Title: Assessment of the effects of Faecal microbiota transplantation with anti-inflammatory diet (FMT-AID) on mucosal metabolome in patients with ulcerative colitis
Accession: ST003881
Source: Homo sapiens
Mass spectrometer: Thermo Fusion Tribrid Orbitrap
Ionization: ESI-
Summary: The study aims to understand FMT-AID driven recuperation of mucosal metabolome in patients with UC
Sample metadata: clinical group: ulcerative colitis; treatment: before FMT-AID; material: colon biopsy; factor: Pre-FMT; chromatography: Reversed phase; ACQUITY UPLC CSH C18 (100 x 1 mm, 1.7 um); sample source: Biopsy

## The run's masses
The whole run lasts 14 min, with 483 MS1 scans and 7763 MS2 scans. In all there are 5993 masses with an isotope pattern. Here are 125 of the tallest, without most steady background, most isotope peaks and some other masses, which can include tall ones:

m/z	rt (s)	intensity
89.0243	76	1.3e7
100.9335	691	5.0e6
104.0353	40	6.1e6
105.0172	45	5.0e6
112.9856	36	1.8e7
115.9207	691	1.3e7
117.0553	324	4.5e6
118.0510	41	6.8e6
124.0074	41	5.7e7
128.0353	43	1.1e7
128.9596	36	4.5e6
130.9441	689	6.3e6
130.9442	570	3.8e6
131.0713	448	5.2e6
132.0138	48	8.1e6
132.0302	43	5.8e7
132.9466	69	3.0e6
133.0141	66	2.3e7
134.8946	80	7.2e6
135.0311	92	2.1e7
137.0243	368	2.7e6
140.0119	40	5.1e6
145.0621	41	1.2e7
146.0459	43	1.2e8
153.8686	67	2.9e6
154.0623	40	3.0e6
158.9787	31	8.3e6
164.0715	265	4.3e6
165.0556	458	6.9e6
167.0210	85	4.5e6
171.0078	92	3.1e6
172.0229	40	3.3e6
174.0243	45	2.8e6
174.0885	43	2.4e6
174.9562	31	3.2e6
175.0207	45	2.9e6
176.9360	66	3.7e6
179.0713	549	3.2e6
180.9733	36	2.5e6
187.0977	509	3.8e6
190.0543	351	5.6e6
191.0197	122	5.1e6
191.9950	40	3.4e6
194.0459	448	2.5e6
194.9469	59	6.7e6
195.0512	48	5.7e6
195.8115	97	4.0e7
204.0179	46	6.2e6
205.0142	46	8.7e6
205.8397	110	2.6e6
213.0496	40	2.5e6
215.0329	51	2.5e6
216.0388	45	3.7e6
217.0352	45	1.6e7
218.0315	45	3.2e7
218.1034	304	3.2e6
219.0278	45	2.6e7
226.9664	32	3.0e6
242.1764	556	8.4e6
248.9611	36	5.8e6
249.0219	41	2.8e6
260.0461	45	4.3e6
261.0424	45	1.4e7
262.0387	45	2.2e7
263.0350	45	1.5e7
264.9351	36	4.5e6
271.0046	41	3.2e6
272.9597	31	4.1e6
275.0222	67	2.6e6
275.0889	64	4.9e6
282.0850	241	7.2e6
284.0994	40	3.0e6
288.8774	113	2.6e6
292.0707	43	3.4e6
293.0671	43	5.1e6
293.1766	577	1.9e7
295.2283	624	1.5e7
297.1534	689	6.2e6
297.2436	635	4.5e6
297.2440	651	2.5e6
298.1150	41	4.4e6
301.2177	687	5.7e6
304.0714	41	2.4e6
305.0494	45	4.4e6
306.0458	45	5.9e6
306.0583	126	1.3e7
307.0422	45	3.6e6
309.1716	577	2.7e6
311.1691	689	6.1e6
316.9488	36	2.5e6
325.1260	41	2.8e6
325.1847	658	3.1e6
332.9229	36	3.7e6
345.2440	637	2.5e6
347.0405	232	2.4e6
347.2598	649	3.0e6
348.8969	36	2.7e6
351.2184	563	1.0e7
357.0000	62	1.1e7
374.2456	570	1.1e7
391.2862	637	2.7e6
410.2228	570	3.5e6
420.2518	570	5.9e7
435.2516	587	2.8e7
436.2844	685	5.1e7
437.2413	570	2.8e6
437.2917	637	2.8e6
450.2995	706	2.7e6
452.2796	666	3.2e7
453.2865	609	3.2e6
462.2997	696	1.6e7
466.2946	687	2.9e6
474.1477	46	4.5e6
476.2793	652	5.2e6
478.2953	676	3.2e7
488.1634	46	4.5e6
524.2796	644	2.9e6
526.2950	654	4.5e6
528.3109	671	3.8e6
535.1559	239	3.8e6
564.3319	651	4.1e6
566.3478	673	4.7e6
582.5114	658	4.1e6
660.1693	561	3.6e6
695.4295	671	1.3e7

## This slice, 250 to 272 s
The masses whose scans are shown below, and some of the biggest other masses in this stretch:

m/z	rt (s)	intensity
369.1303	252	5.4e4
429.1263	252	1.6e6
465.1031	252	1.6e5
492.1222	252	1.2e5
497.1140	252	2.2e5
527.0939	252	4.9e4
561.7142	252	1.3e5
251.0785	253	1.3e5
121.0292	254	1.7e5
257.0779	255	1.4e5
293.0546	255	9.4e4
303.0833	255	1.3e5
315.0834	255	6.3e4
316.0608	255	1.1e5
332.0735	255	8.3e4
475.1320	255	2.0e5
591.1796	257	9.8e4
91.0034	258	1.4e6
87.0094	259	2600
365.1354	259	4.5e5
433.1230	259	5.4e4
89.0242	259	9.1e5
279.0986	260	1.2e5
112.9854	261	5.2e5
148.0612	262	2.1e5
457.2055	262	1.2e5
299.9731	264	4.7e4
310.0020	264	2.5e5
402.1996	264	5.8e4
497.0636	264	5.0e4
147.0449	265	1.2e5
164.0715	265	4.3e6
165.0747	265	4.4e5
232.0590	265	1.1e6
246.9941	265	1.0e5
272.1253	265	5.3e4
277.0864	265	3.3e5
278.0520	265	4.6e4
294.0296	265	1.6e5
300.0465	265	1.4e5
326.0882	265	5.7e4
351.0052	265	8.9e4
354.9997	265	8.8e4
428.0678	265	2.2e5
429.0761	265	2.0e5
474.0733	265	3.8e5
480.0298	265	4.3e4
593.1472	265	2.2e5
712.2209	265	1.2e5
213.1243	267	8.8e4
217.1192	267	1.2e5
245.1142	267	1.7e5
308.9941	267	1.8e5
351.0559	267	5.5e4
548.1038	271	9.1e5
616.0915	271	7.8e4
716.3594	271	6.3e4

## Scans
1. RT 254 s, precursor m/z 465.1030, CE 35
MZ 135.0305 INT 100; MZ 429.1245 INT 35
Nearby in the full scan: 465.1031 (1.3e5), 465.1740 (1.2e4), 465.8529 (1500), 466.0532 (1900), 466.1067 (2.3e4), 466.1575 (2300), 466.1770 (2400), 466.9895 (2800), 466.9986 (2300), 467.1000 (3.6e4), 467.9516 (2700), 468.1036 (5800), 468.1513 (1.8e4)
Likely formula C16H22N4O10 ([M+Cl]-, ion C16H22ClN4O10-). Class: Purine nucleosides. Another ion of the same compound would help confirm this.
Fragment ions: 135.0305 C5H3N4O-; 429.1245 C16H21N4O10- loss of HCl

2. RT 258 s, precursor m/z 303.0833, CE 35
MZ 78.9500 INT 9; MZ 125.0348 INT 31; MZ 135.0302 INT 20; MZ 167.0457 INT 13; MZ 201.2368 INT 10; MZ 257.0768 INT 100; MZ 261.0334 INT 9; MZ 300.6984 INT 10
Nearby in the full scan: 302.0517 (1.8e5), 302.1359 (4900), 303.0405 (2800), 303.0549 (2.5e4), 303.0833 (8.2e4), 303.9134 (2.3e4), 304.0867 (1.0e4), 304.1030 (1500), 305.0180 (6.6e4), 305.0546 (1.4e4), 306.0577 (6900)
Ion formula C11H15N2O8-; adduct and structure open.
Fragment ions: 125.0348 C5H5N2O2-; 167.0457 C7H7N2O3-; 257.0768 C10H13N2O6- loss of CH2O2

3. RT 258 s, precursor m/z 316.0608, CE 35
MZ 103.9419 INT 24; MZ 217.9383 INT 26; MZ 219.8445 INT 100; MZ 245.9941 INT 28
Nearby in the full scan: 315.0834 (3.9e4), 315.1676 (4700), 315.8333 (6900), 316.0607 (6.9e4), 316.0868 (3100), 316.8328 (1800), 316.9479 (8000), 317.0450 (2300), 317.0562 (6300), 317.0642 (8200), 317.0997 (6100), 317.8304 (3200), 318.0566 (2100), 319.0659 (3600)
Reads as inorganic or metal-containing ion.

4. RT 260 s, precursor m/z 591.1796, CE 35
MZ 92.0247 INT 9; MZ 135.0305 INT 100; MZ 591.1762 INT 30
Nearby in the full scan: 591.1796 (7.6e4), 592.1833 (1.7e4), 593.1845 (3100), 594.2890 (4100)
Ranked ion formulas (unconfirmed): C22H31N4O15-, score 0.20.

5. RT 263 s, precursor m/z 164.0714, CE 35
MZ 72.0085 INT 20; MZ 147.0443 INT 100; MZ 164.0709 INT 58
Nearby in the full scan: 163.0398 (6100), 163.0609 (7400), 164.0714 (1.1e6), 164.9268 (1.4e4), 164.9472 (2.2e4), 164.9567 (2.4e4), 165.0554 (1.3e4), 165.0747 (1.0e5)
Best structure, with high confidence: Phenylalanine, NC(Cc1ccccc1)C(=O)O (C9H11NO2, [M-H]-). Class: Carboxylic acids and derivatives.
Possible structures for C9H11NO2 [M-H]- (probability): Phenylalanine, NC(Cc1ccccc1)C(=O)O: 0.97; something else: 0.03
Fragment ions: 72.0085 C2H2NO2- loss of C7H8; 147.0443 C9H7O2- loss of NH3; 164.0709 precursor

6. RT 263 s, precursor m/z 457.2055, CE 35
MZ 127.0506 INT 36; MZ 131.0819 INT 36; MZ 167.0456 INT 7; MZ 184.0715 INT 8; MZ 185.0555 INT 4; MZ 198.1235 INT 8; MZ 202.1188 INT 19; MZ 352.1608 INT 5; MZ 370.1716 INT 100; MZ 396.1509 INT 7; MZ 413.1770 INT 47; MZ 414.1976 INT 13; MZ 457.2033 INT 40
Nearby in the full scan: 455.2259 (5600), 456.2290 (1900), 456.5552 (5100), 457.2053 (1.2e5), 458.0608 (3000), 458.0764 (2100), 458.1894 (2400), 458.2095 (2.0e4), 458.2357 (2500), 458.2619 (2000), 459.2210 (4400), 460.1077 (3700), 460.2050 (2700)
Neutral losses: HNCO to 414.1976.

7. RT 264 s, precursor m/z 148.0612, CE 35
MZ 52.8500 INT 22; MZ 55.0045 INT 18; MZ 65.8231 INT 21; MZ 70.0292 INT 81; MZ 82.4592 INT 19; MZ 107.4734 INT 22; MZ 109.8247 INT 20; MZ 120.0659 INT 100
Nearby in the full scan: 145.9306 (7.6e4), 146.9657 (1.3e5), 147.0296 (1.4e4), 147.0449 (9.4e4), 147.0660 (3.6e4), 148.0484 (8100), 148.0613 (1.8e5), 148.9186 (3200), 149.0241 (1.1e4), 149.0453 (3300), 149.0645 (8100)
Best ion formula, uncertain: C5H10NO4-. This scan alone may not settle the call.
Fragment ions: 70.0292 C3H4NO- loss of C2H6O3; 120.0659 C4H10NO3- loss of CO

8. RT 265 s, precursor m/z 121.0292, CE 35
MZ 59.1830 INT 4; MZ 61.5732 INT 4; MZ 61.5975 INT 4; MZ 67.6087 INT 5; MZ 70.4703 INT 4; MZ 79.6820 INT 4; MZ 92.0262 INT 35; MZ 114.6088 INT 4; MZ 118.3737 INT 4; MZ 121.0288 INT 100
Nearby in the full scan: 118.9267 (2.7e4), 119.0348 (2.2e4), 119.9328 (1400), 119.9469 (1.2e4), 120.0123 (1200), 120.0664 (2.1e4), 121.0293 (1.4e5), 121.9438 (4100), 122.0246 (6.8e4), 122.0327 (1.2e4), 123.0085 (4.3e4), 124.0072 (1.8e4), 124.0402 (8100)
Likely formula C7H6O2 ([M-H]-, ion C7H5O2-). Class: Organooxygen compounds. This scan alone may not settle the call.
Possible structures for C7H6O2 [M-H]- (probability): 4-hydroxybenzaldehyde, O=Cc1ccc(O)cc1: 0.43; 3-Hydroxybenzaldehyde, O=Cc1cccc(O)c1: 0.10; 2-Hydroxybenzaldehyde, O=Cc1ccccc1O: 0.07; something else: 0.40
Fragment ions: 92.0262 C6H4O-•; 121.0288 precursor

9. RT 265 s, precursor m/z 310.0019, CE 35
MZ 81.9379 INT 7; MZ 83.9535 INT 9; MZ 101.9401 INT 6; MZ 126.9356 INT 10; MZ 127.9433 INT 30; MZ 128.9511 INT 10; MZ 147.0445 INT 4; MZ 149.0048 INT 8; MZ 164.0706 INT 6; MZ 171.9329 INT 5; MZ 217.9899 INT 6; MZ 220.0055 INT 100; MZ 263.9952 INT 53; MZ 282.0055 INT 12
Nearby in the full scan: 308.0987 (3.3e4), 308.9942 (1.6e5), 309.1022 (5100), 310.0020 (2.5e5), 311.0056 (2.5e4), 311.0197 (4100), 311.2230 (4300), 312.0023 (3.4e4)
Neutral losses: CO to 282.0055, CH2O2 to 263.9952.

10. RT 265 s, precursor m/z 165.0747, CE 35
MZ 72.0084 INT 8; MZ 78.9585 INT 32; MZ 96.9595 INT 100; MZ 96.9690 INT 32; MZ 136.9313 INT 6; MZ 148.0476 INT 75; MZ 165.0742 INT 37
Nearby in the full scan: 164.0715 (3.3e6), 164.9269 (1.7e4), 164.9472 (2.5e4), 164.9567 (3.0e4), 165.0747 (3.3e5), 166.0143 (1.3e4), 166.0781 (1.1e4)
Neutral losses: NH3 to 148.0476.

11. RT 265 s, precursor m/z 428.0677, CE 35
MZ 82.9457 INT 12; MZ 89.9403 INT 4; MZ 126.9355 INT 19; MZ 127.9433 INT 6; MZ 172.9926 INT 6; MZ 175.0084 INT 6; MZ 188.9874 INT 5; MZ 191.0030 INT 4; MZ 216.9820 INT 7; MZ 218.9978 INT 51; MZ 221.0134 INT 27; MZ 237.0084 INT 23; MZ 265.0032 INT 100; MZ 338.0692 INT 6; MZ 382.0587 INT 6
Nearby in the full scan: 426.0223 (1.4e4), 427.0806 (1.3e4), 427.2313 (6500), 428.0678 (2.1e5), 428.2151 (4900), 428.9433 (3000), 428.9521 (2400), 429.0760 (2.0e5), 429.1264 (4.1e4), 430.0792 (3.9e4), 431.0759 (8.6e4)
Ranked ion formulas (unconfirmed): C19H20Cl2NO6-, score 0.49.

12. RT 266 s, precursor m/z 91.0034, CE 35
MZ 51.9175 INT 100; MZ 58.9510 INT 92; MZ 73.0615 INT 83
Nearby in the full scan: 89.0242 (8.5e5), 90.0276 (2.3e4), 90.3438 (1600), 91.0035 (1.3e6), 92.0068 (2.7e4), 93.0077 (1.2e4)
Reads as inorganic or metal-containing ion. This scan alone may not settle the call.

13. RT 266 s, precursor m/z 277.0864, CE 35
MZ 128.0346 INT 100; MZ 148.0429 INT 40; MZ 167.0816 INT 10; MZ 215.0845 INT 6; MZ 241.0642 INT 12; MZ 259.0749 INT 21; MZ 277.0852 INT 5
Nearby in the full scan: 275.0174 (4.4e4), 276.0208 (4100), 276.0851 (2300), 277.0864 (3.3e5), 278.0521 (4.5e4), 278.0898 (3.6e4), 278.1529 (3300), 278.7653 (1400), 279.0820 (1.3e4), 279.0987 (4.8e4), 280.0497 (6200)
[M-H]- of gamma-Glutamylmethionine (C10H18N2O5S); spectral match. S(C)CCC(N=C(O)CCC(N)C(=O)O)C(=O)O. Belongs to Carboxylic acids and derivatives.
Fragment ions: 128.0346 C5H6NO3-; 148.0429 C5H10NO2S-; 167.0816 C8H11N2O2-; 215.0845 C9H15N2O2S- loss of CH2O3; 241.0642 C10H13N2O3S- loss of 2 H2O; 259.0749 C10H15N2O4S- loss of H2O; 277.0852 precursor

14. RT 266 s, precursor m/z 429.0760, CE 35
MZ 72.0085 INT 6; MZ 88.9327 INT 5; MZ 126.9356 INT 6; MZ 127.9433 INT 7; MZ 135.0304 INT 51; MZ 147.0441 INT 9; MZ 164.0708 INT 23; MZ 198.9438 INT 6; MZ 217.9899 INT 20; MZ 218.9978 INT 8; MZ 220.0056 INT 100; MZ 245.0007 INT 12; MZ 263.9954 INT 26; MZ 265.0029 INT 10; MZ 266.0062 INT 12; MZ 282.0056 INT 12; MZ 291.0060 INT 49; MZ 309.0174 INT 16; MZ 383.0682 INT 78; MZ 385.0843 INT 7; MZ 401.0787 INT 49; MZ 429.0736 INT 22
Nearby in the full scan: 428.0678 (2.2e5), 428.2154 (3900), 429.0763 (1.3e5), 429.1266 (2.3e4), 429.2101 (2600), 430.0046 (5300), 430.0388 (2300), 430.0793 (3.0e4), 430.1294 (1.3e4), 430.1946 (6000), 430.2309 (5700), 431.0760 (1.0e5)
Neutral losses: CO to 401.0787, CH2O2 to 383.0682.

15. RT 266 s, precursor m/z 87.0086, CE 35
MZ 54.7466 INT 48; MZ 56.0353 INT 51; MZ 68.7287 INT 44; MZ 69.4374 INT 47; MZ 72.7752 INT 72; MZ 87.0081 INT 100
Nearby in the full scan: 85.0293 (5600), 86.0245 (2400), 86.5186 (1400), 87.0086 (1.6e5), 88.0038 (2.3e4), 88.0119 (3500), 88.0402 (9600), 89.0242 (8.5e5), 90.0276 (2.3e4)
Best ion formula, uncertain: C3H3O3-. May be an in-source fragment. Some main peaks are unassigned, so the spectrum may be mixed.

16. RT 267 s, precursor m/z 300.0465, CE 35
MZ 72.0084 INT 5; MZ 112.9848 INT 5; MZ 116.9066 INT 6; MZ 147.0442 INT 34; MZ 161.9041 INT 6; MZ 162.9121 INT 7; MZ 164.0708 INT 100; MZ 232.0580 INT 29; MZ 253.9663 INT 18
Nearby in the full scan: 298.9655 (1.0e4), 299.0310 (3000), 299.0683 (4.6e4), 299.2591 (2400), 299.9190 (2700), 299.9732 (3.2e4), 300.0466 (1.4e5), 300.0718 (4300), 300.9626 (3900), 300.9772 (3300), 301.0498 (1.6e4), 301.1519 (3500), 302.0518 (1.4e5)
Ranked ion formulas (unconfirmed): C13H15ClNO3S-, score 0.25.

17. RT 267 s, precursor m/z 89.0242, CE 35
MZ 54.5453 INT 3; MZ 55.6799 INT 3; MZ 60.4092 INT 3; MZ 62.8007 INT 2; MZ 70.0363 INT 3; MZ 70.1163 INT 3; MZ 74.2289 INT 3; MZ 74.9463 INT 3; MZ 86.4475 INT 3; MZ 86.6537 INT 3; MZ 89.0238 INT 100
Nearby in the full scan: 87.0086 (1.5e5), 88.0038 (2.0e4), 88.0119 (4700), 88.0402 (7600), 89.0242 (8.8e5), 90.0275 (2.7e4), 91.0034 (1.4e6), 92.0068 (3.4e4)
Ion formula C3H5O3-; adduct and structure open. This scan alone may not settle the call.

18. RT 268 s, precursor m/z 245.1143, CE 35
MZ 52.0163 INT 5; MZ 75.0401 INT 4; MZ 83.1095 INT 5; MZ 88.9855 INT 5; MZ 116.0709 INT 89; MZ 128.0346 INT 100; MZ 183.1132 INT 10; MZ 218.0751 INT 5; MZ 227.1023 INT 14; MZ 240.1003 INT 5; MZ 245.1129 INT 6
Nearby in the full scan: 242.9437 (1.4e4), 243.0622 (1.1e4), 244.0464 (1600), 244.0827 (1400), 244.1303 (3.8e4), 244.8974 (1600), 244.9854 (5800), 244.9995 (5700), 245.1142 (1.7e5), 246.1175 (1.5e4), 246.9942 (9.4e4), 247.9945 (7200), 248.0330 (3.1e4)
Ion formula C10H17N2O5-; adduct and structure open. Class: Carboxylic acids and derivatives.
Fragment ions: 116.0709 C5H10NO2-; 128.0346 C5H6NO3-; 183.1132 C9H15N2O2- loss of CH2O3; 227.1023 C10H15N2O4- loss of H2O; 245.1129 precursor

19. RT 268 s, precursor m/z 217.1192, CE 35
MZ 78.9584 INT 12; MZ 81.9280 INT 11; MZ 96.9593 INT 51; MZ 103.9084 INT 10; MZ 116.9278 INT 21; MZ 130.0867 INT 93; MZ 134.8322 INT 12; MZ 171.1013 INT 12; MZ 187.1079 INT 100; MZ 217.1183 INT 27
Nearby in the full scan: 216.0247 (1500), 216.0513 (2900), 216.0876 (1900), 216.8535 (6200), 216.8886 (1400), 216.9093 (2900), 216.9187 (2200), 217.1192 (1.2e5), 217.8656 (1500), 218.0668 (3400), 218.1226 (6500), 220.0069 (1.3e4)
Likely formula C9H18N2O4 ([M-H]-, ion C9H17N2O4-). This scan alone may not settle the call.
Possible structures for C9H18N2O4 [M-H]- (probability): Serylleucine, CC(C)CC(NC(=O)C(N)CO)C(=O)O: 0.29; Ser-Ile, CCC(C)C(NC(=O)C(N)CO)C(=O)O: 0.06; isoleucylserine, CCC(C)C(N)C(=O)NC(CO)C(=O)O: 0.06; Leu-Ser, CC(C)CC(N)C(=O)NC(CO)C(=O)O: 0.04; something else: 0.55
Fragment ions: 130.0867 C6H12NO2- loss of C3H5NO2; 187.1079 C8H15N2O3- loss of CH2O; 217.1183 precursor

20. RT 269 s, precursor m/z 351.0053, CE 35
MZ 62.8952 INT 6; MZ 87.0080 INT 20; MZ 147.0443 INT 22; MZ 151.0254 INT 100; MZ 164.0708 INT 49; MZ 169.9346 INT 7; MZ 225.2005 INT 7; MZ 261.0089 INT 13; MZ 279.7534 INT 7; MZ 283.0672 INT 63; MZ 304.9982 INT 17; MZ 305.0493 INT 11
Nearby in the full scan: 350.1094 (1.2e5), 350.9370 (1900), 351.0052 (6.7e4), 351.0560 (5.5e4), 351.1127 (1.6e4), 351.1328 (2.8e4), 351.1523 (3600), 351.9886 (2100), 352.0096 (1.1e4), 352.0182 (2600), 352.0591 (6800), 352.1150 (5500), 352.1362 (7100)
Unknown. The spectrum may be mixed.

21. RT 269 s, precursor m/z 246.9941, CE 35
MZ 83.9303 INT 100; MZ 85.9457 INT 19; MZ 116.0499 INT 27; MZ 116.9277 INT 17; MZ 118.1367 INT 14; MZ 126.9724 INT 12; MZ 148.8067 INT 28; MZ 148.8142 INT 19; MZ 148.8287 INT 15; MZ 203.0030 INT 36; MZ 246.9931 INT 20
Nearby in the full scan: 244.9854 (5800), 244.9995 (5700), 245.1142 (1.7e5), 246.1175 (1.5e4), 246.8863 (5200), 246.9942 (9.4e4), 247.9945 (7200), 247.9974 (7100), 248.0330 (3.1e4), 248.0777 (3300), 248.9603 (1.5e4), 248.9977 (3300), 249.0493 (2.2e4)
Reads as inorganic or metal-containing ion.

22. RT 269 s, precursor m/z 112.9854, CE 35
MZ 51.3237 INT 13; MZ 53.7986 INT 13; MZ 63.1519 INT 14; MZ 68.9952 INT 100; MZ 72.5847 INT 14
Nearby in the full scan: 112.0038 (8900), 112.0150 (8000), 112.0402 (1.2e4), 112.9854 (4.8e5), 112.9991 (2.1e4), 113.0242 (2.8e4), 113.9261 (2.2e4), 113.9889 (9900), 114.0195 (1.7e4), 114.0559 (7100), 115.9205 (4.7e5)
Likely Trifluoroacetic acid, O=C(O)C(F)(F)F (C2HF3O2, [M-H]-). Class: Carboxylic acids and derivatives. This scan alone may not settle the call.
Possible structures for C2HF3O2 [M-H]- (probability): Trifluoroacetic acid, O=C(O)C(F)(F)F: 0.77; something else: 0.23
Fragment ions: 68.9952 CF3- loss of CO2

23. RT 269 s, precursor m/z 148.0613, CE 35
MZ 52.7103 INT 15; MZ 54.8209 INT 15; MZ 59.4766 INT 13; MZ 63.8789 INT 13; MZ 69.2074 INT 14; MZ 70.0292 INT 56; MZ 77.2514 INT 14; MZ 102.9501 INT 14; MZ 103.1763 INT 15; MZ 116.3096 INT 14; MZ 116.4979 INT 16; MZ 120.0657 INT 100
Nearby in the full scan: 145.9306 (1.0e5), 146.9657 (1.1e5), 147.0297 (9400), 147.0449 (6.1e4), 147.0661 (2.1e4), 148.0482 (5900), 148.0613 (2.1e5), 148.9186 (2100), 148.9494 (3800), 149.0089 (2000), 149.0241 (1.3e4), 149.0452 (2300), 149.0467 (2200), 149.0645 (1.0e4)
Best ion formula, uncertain: C5H10NO4-.
Fragment ions: 70.0292 C3H4NO- loss of C2H6O3; 120.0657 C4H10NO3- loss of CO

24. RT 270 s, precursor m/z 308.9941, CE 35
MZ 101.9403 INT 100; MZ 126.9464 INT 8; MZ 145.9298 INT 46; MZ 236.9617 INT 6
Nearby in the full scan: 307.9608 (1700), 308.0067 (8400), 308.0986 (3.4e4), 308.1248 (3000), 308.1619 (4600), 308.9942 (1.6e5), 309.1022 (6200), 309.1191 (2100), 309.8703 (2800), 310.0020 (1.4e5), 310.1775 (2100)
Reads as inorganic or metal-containing ion. This scan alone may not settle the call.

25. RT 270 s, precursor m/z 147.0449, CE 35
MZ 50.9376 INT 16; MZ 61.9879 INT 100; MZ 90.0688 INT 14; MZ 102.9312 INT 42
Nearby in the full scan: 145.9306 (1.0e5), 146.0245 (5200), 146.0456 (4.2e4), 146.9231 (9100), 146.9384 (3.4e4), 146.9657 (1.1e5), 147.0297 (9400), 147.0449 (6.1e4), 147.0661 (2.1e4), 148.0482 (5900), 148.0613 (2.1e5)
Elutes with scan 5, which has this ion among its fragments, so it may be a piece broken off in the ion source. Without that clue: Ion formula C9H7O2-; adduct and structure open. May be an in-source fragment. Some main peaks are unassigned, so the spectrum may be mixed. The spectrum may be mixed.

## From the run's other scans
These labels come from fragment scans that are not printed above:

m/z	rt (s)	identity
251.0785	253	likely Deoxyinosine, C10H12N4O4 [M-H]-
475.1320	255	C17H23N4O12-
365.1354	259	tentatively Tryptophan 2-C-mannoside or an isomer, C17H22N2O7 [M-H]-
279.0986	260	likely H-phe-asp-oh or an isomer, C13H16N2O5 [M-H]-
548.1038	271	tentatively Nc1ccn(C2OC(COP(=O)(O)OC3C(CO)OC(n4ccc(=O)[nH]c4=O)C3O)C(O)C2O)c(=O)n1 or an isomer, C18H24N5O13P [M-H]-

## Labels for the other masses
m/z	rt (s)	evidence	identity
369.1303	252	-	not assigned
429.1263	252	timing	probably [M-H]- of the molecule that gives 465.1031 (C16H22N4O10)
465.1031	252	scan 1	probably C16H22N4O10 [M+Cl]-
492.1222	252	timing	probably [M+NO3]- of the molecule that gives 465.1031 (C16H22N4O10)
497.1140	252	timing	probably [M-H+HCOONa]- of the molecule that gives 465.1031 (C16H22N4O10)
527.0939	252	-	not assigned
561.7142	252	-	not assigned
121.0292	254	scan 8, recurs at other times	probably C7H6O2 [M-H]- (perhaps background, or a peak's tail)
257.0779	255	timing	probably [M-H]- of the molecule that gives 303.0833 (C10H14N2O6)
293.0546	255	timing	probably [M+Cl]- of the molecule that gives 303.0833 (C10H14N2O6)
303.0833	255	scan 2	C11H15N2O8-, which with 257.0779 and 293.0546 fits [M+HCOO]- of C10H14N2O6
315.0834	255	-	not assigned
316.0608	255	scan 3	probably an inorganic or metal-containing ion
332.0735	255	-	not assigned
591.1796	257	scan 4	not assigned
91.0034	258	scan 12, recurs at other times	probably an inorganic or metal-containing ion (perhaps background, or a peak's tail)
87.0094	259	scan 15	tentatively C3H3O3- (the spectrum may be mixed)
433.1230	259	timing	probably [M-H+HCOONa]- of the molecule that gives 365.1354 (tentatively Tryptophan 2-C-mannoside or an isomer)
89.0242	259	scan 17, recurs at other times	probably C3H5O3- (perhaps background, or a peak's tail)
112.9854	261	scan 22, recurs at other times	likely Trifluoroacetic acid, C2HF3O2 [M-H]-, usually a lab contaminant (perhaps background, or a peak's tail)
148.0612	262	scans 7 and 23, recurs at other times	tentatively C5H10NO4- (perhaps background, or a peak's tail)
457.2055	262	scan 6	not assigned
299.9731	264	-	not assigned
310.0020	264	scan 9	not assigned
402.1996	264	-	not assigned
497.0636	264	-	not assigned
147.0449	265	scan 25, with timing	C9H7O2-, probably an in-source fragment of the molecule that gives 164.0715 (Phenylalanine)
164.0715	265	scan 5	Phenylalanine, C9H11NO2 [M-H]-
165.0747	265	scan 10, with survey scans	probably an isotope peak of 164.0715
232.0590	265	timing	probably [M-H+HCOONa]- of the molecule that gives 164.0715 (Phenylalanine)
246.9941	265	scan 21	probably an inorganic or metal-containing ion
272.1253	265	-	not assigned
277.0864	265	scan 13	putatively gamma-Glutamylmethionine, C10H18N2O5S [M-H]-
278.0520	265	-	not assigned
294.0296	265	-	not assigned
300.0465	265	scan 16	not assigned
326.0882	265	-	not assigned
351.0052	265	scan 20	not assigned
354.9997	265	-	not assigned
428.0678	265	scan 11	not assigned
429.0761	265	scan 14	not assigned
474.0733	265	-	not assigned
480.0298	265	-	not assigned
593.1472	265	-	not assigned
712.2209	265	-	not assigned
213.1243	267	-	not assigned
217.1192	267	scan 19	probably C9H18N2O4 [M-H]-
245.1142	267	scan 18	C10H17N2O5-
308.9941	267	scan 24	probably an inorganic or metal-containing ion
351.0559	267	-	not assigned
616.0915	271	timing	probably [M-H+HCOONa]- of the molecule that gives 548.1038 (C18H24N5O13P)
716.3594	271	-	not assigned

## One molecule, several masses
- At 252 s, 4 masses probably come from one molecule, C16H22N4O10: 465.1031 [M+Cl]-, 429.1263 [M-H]-, 492.1222 [M+NO3]- and 497.1140 [M-H+HCOONa]-.
- At 255 s, 3 masses probably come from one molecule, C10H14N2O6: 303.0833 [M+HCOO]-, 257.0779 [M-H]- and 293.0546 [M+Cl]-.
- At 259 s, 2 masses probably come from one molecule, tentatively Tryptophan 2-C-mannoside or an isomer (C17H22N2O7): 365.1354 [M-H]- and 433.1230 [M-H+HCOONa]-.
- At 265 s, 3 masses probably come from one molecule, Phenylalanine (C9H11NO2): 164.0715 [M-H]-, 232.0590 [M-H+HCOONa]- and 147.0449 fragment.
- At 271 s, 2 masses probably come from one molecule, tentatively Nc1ccn(C2OC(COP(=O)(O)OC3C(CO)OC(n4ccc(=O)[nH]c4=O)C3O)C(O)C2O)c(=O)n1 or an isomer (C18H24N5O13P): 548.1038 [M-H]- and 616.0915 [M-H+HCOONa]-.